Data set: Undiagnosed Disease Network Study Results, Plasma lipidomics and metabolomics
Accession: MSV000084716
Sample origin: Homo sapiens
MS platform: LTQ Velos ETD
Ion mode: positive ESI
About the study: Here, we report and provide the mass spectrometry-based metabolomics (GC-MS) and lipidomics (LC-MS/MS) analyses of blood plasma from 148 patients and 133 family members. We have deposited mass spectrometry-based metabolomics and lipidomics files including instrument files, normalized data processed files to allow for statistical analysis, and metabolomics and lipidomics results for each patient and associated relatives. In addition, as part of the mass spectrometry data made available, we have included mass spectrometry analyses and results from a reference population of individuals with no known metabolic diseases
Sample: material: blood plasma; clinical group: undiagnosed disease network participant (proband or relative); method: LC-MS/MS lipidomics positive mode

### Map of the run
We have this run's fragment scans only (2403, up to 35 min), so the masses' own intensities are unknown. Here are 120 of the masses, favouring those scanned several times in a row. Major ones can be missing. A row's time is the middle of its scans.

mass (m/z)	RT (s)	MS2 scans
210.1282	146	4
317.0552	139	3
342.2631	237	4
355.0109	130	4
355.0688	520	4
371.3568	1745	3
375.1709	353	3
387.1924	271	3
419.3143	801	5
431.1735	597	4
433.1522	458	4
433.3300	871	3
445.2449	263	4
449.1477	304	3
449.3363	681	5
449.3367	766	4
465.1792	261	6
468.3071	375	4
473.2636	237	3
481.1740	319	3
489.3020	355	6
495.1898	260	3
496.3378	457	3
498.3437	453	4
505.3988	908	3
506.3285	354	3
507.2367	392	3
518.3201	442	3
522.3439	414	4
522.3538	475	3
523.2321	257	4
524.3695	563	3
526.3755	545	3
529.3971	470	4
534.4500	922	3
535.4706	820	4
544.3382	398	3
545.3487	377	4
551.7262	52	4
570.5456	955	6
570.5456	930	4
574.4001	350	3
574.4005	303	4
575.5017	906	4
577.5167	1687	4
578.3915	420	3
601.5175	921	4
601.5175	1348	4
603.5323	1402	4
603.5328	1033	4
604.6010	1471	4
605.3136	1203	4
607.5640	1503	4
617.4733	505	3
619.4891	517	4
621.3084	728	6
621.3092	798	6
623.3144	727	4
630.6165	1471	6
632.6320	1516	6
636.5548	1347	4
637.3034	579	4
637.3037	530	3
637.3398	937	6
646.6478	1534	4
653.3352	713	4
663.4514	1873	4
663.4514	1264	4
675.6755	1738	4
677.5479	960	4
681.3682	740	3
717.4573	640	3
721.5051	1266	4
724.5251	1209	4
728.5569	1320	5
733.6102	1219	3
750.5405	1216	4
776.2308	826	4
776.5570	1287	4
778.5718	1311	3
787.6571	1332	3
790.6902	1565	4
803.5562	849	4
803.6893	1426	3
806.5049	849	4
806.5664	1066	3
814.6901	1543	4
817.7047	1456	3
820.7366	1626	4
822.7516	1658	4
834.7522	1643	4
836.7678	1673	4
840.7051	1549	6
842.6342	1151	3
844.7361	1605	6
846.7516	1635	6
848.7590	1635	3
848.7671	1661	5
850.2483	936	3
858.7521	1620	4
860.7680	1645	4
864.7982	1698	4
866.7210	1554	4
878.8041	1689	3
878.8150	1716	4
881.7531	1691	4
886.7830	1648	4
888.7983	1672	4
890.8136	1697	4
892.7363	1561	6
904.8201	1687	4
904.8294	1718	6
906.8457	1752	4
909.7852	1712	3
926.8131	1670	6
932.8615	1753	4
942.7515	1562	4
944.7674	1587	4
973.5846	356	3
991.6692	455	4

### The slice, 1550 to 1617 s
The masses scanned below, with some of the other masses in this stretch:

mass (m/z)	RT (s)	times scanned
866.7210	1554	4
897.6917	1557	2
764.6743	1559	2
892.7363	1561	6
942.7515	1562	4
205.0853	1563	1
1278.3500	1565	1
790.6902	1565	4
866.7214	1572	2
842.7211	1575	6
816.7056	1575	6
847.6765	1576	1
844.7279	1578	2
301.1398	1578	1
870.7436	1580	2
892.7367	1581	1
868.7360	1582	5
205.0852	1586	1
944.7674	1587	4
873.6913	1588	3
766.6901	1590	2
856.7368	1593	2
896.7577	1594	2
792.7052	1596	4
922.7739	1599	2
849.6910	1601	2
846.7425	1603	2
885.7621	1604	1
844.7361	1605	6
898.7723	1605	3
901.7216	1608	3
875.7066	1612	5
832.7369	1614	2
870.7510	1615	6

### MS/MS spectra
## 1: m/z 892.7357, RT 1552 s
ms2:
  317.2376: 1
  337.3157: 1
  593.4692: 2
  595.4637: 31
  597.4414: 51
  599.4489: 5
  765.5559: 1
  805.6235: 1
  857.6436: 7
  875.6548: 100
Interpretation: Tentative composition C57H98NO6+. Some main peaks are unassigned, so the spectrum may be mixed.

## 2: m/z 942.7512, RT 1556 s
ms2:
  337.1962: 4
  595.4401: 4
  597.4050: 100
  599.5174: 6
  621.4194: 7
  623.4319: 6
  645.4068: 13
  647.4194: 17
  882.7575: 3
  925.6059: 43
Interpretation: Tentative composition C61H100NO6+.

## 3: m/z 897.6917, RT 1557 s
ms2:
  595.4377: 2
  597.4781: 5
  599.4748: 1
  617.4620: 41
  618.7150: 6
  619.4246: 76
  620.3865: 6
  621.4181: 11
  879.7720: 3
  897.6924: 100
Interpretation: Composition C57H94NaO6+; not identified further. This scan alone may not settle the call.

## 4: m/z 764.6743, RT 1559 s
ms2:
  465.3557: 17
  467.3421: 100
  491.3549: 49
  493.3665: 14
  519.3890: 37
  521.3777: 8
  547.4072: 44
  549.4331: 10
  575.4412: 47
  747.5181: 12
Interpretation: Tentative composition C47H90NO6+. Some main peaks are unassigned, so the spectrum may be mixed.

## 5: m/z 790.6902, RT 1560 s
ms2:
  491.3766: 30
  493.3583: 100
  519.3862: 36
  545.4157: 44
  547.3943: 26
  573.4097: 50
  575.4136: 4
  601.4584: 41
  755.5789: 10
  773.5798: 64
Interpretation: Composition C49H92NO6+; not identified further. This scan alone may not settle the call. Some main peaks are unassigned, so the spectrum may be mixed.

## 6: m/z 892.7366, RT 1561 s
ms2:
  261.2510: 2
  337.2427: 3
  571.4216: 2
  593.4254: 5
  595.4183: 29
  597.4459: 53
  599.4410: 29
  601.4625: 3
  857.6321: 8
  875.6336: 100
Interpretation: Tentative composition C57H98NO6+. Some main peaks are unassigned, so the spectrum may be mixed.

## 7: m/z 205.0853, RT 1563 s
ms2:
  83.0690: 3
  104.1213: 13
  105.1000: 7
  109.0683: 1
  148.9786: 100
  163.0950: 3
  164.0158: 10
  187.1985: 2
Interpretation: Tentative composition C12H13O3+. This scan alone may not settle the call. Some main peaks are unassigned, so the spectrum may be mixed.

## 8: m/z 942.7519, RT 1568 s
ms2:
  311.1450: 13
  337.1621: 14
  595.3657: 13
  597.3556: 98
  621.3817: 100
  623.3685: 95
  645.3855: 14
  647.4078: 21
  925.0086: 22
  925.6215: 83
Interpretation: Tentative composition C61H100NO6+. Some main peaks are unassigned, so the spectrum may be mixed.

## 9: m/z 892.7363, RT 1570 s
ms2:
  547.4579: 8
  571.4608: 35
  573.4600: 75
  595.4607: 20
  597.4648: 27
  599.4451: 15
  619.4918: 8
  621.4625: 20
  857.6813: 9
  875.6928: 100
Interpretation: Tentative composition C57H98NO6+.

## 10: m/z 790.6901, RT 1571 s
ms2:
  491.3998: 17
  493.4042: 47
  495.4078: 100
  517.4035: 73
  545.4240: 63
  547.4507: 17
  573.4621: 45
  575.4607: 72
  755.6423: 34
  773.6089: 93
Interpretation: Tentative composition C49H92NO6+. Some main peaks are unassigned, so the spectrum may be mixed.

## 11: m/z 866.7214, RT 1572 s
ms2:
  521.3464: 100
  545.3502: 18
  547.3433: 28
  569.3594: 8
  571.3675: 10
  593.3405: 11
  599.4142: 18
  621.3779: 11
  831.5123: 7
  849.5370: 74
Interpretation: Tentative composition C55H96NO6+. Some main peaks are unassigned, so the spectrum may be mixed.

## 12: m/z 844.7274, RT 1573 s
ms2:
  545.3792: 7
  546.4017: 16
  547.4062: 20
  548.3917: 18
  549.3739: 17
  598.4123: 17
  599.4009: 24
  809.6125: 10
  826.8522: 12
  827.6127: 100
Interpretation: Tentative composition C53H96NO6+. The selected precursor is its M+2 isotope peak.

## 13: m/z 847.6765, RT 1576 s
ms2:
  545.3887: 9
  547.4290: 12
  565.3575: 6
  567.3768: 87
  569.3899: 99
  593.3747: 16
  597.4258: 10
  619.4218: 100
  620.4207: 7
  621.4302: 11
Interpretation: Composition C53H92NaO6+; not identified further. This scan alone may not settle the call. Some main peaks are unassigned, so the spectrum may be mixed.

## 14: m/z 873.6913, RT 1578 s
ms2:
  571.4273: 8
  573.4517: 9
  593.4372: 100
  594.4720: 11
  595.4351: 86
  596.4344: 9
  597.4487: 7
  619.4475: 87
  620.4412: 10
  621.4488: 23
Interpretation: Tentative composition C55H94NaO6+. This scan alone may not settle the call.

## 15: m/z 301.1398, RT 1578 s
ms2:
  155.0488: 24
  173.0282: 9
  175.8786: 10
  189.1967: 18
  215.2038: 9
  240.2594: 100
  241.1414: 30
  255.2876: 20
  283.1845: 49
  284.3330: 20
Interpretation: Tentative composition C16H22NaO4+. This scan alone may not settle the call.

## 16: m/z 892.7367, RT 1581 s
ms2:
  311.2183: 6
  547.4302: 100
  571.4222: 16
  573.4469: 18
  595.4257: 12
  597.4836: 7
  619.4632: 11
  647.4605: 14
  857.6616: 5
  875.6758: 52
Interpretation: Tentative composition C57H98NO6+. Some main peaks are unassigned, so the spectrum may be mixed.

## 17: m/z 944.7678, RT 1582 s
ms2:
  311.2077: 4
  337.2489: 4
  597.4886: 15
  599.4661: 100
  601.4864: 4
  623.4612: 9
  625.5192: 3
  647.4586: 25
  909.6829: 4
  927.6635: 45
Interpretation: Tentative composition C61H102NO6+.
Peak assignments: 597.4886 C39H65O4+; 599.4661 C38H63O5+

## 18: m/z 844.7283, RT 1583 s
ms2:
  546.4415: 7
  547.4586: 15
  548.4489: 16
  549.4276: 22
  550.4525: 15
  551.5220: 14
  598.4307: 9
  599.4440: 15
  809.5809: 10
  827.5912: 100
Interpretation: Tentative composition C53H96NO6+. The selected precursor is its M+2 isotope peak.

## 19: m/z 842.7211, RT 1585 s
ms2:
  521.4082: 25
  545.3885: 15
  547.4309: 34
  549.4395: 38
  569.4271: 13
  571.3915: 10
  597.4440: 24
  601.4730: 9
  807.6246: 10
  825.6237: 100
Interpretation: Tentative composition C53H96NO6+. Some main peaks are unassigned, so the spectrum may be mixed.

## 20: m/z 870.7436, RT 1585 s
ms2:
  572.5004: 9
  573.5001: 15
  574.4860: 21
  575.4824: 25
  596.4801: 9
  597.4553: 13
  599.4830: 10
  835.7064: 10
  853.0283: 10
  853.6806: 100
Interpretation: Tentative composition C55H98NO6+. The selected precursor is its M+2 isotope peak.

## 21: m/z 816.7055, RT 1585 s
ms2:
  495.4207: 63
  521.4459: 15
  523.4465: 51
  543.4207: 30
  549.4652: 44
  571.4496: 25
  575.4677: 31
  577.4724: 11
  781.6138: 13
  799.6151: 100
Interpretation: Tentative composition C51H94NO6+. Some main peaks are unassigned, so the spectrum may be mixed.

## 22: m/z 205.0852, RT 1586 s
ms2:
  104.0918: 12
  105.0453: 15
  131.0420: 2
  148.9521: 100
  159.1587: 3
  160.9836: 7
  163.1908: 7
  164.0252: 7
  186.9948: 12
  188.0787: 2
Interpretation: Tentative composition C12H13O3+. This scan alone may not settle the call. Some main peaks are unassigned, so the spectrum may be mixed.

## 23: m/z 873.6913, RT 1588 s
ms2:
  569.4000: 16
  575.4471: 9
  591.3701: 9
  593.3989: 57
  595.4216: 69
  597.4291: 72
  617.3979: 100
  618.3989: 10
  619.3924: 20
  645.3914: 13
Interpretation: Composition C55H94NaO6+; not identified further. This scan alone may not settle the call. Some main peaks are unassigned, so the spectrum may be mixed.

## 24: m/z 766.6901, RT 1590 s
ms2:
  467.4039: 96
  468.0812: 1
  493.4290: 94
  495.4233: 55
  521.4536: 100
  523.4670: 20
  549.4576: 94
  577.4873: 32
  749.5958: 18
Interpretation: Composition C47H92NO6+; not identified further.

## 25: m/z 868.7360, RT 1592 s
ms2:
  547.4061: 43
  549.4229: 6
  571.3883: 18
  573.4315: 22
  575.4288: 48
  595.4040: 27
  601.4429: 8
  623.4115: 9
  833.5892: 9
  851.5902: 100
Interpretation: Tentative composition C55H98NO6+. Some main peaks are unassigned, so the spectrum may be mixed.

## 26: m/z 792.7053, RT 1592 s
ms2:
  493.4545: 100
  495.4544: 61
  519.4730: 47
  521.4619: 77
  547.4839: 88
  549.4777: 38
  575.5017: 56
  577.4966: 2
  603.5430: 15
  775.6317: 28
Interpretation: Composition C49H94NO6+; not identified further.

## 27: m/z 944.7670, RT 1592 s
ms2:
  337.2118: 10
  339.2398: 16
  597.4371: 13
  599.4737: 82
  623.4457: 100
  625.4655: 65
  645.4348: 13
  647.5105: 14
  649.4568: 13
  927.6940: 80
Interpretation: Tentative composition C61H102NO6+. Some main peaks are unassigned, so the spectrum may be mixed.

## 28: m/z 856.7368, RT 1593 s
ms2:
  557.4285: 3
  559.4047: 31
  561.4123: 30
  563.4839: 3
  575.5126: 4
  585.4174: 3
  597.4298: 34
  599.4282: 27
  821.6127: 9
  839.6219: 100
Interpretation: Composition C54H98NO6+; not identified further. This scan alone may not settle the call. Some main peaks are unassigned, so the spectrum may be mixed.

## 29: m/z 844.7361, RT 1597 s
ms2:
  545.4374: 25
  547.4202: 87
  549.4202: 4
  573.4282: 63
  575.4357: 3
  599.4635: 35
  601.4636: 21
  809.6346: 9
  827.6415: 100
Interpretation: Tentative composition C53H98NO6+. Some main peaks are unassigned, so the spectrum may be mixed.

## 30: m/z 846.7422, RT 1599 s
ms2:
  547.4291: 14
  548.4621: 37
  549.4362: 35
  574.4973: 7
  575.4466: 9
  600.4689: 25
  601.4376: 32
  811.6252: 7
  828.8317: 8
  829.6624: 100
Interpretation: Tentative composition C53H98NO6+. The selected precursor is its M+2 isotope peak.

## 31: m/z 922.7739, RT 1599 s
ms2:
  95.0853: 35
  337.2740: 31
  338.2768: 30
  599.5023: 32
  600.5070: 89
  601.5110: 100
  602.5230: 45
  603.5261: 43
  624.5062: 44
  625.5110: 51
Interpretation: Tentative composition C59H102NO6+. The selected precursor is its M+2 isotope peak.

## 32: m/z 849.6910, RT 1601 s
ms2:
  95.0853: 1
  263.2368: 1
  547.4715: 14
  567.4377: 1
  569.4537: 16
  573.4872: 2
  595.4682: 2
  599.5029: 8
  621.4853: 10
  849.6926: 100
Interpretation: Tentative composition C53H94NaO6+.
Peak assignments: 95.0853 C7H11+; 263.2368 C18H31O+; 547.4715 C35H63O4+; 567.4377 C35H60NaO4+; 573.4872 C37H65O4+; 595.4682 C37H64NaO4+; 599.5029 C39H67O4+; 621.4853 C39H66NaO4+; 849.6926 precursor

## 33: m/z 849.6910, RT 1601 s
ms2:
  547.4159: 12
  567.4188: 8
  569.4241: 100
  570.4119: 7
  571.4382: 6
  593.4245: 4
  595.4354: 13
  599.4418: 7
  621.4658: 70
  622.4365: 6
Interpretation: Composition C53H94NaO6+; not identified further. This scan alone may not settle the call.

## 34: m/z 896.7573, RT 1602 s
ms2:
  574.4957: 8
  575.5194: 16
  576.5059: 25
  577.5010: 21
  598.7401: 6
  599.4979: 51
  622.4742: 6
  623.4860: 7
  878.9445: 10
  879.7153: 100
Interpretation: Composition C57H100NO6+; not identified further. The selected precursor is its M+2 isotope peak.

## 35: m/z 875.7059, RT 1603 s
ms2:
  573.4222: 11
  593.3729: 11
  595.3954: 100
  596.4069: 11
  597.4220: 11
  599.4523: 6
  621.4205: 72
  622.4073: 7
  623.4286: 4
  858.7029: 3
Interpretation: Composition C55H96NaO6+; not identified further. This scan alone may not settle the call.

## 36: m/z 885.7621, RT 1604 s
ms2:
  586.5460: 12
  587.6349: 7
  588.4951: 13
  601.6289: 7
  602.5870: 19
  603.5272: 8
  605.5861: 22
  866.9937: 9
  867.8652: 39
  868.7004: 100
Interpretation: Tentative composition C55H101N2O6+. This ion alone may not settle the call.

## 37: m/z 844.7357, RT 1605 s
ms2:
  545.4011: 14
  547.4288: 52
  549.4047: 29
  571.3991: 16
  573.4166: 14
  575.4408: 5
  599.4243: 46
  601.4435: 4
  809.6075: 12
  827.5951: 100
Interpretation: Tentative composition C53H98NO6+. Some main peaks are unassigned, so the spectrum may be mixed.

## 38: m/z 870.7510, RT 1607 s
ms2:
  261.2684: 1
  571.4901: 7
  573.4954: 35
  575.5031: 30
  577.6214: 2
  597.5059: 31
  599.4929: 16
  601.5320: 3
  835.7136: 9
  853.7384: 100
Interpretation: Tentative composition C55H100NO6+. This scan alone may not settle the call.

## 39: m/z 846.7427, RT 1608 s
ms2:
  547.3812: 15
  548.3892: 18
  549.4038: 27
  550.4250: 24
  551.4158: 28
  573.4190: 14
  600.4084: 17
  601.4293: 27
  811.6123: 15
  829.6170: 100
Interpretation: Composition C53H98NO6+; not identified further. The selected precursor is its M+2 isotope peak.

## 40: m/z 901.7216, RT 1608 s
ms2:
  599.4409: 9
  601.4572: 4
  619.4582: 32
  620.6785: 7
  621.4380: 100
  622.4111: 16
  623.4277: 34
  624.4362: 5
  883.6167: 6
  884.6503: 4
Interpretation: Composition C57H98NaO6+; not identified further. This scan alone may not settle the call.

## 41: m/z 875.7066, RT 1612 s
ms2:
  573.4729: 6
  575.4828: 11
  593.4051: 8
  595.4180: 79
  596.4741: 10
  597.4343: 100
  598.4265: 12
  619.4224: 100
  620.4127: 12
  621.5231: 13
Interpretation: Composition C55H96NaO6+; not identified further. This scan alone may not settle the call. Some main peaks are unassigned, so the spectrum may be mixed.

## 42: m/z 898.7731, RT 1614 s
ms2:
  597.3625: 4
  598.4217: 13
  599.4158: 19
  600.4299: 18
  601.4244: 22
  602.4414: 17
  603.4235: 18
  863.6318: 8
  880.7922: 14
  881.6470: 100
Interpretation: Tentative composition C57H102NO6+. The selected precursor is its M+2 isotope peak.

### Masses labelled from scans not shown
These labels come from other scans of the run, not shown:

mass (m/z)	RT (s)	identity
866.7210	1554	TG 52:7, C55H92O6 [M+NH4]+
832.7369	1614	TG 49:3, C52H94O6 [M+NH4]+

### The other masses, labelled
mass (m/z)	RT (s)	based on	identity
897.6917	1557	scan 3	probably C57H94NaO6+
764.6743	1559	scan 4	tentatively C47H90NO6+ (the spectrum may be mixed)
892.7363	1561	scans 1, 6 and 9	tentatively C57H98NO6+ (the spectrum may be mixed)
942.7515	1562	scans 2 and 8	tentatively C61H100NO6+
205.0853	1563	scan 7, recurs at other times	tentatively C12H13O3+ (the spectrum may be mixed) (perhaps background, or a peak's tail)
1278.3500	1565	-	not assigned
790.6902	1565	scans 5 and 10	probably C49H92NO6+ (the spectrum may be mixed)
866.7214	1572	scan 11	tentatively C55H96NO6+ (the spectrum may be mixed)
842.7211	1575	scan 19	tentatively C53H96NO6+ (the spectrum may be mixed)
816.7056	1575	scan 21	tentatively C51H94NO6+ (the spectrum may be mixed)
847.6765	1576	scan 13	probably C53H92NaO6+ (the spectrum may be mixed)
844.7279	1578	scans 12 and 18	perhaps an isotope peak of C53H96NO6+
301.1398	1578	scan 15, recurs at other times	tentatively C16H22NaO4+ (perhaps background, or a peak's tail)
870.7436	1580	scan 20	perhaps an isotope peak of C55H98NO6+
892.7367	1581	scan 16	tentatively C57H98NO6+ (the spectrum may be mixed)
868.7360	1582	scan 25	tentatively C55H98NO6+ (the spectrum may be mixed)
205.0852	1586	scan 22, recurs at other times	tentatively C12H13O3+ (the spectrum may be mixed) (perhaps background, or a peak's tail)
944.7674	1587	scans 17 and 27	tentatively C61H102NO6+
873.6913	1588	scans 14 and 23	tentatively C55H94NaO6+
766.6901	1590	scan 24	probably C47H92NO6+
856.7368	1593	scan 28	probably C54H98NO6+ (the spectrum may be mixed)
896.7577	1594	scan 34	perhaps an isotope peak of C57H100NO6+
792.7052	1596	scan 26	probably C49H94NO6+
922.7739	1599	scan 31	perhaps an isotope peak of C59H102NO6+
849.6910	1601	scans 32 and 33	tentatively C53H94NaO6+
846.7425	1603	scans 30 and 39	perhaps an isotope peak of C53H98NO6+
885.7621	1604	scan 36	tentatively C55H101N2O6+
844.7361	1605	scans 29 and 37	tentatively C53H98NO6+ (the spectrum may be mixed)
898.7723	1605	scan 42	perhaps an isotope peak of C57H102NO6+
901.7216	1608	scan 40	probably C57H98NaO6+
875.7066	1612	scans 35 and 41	probably C55H96NaO6+
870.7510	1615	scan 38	tentatively C55H100NO6+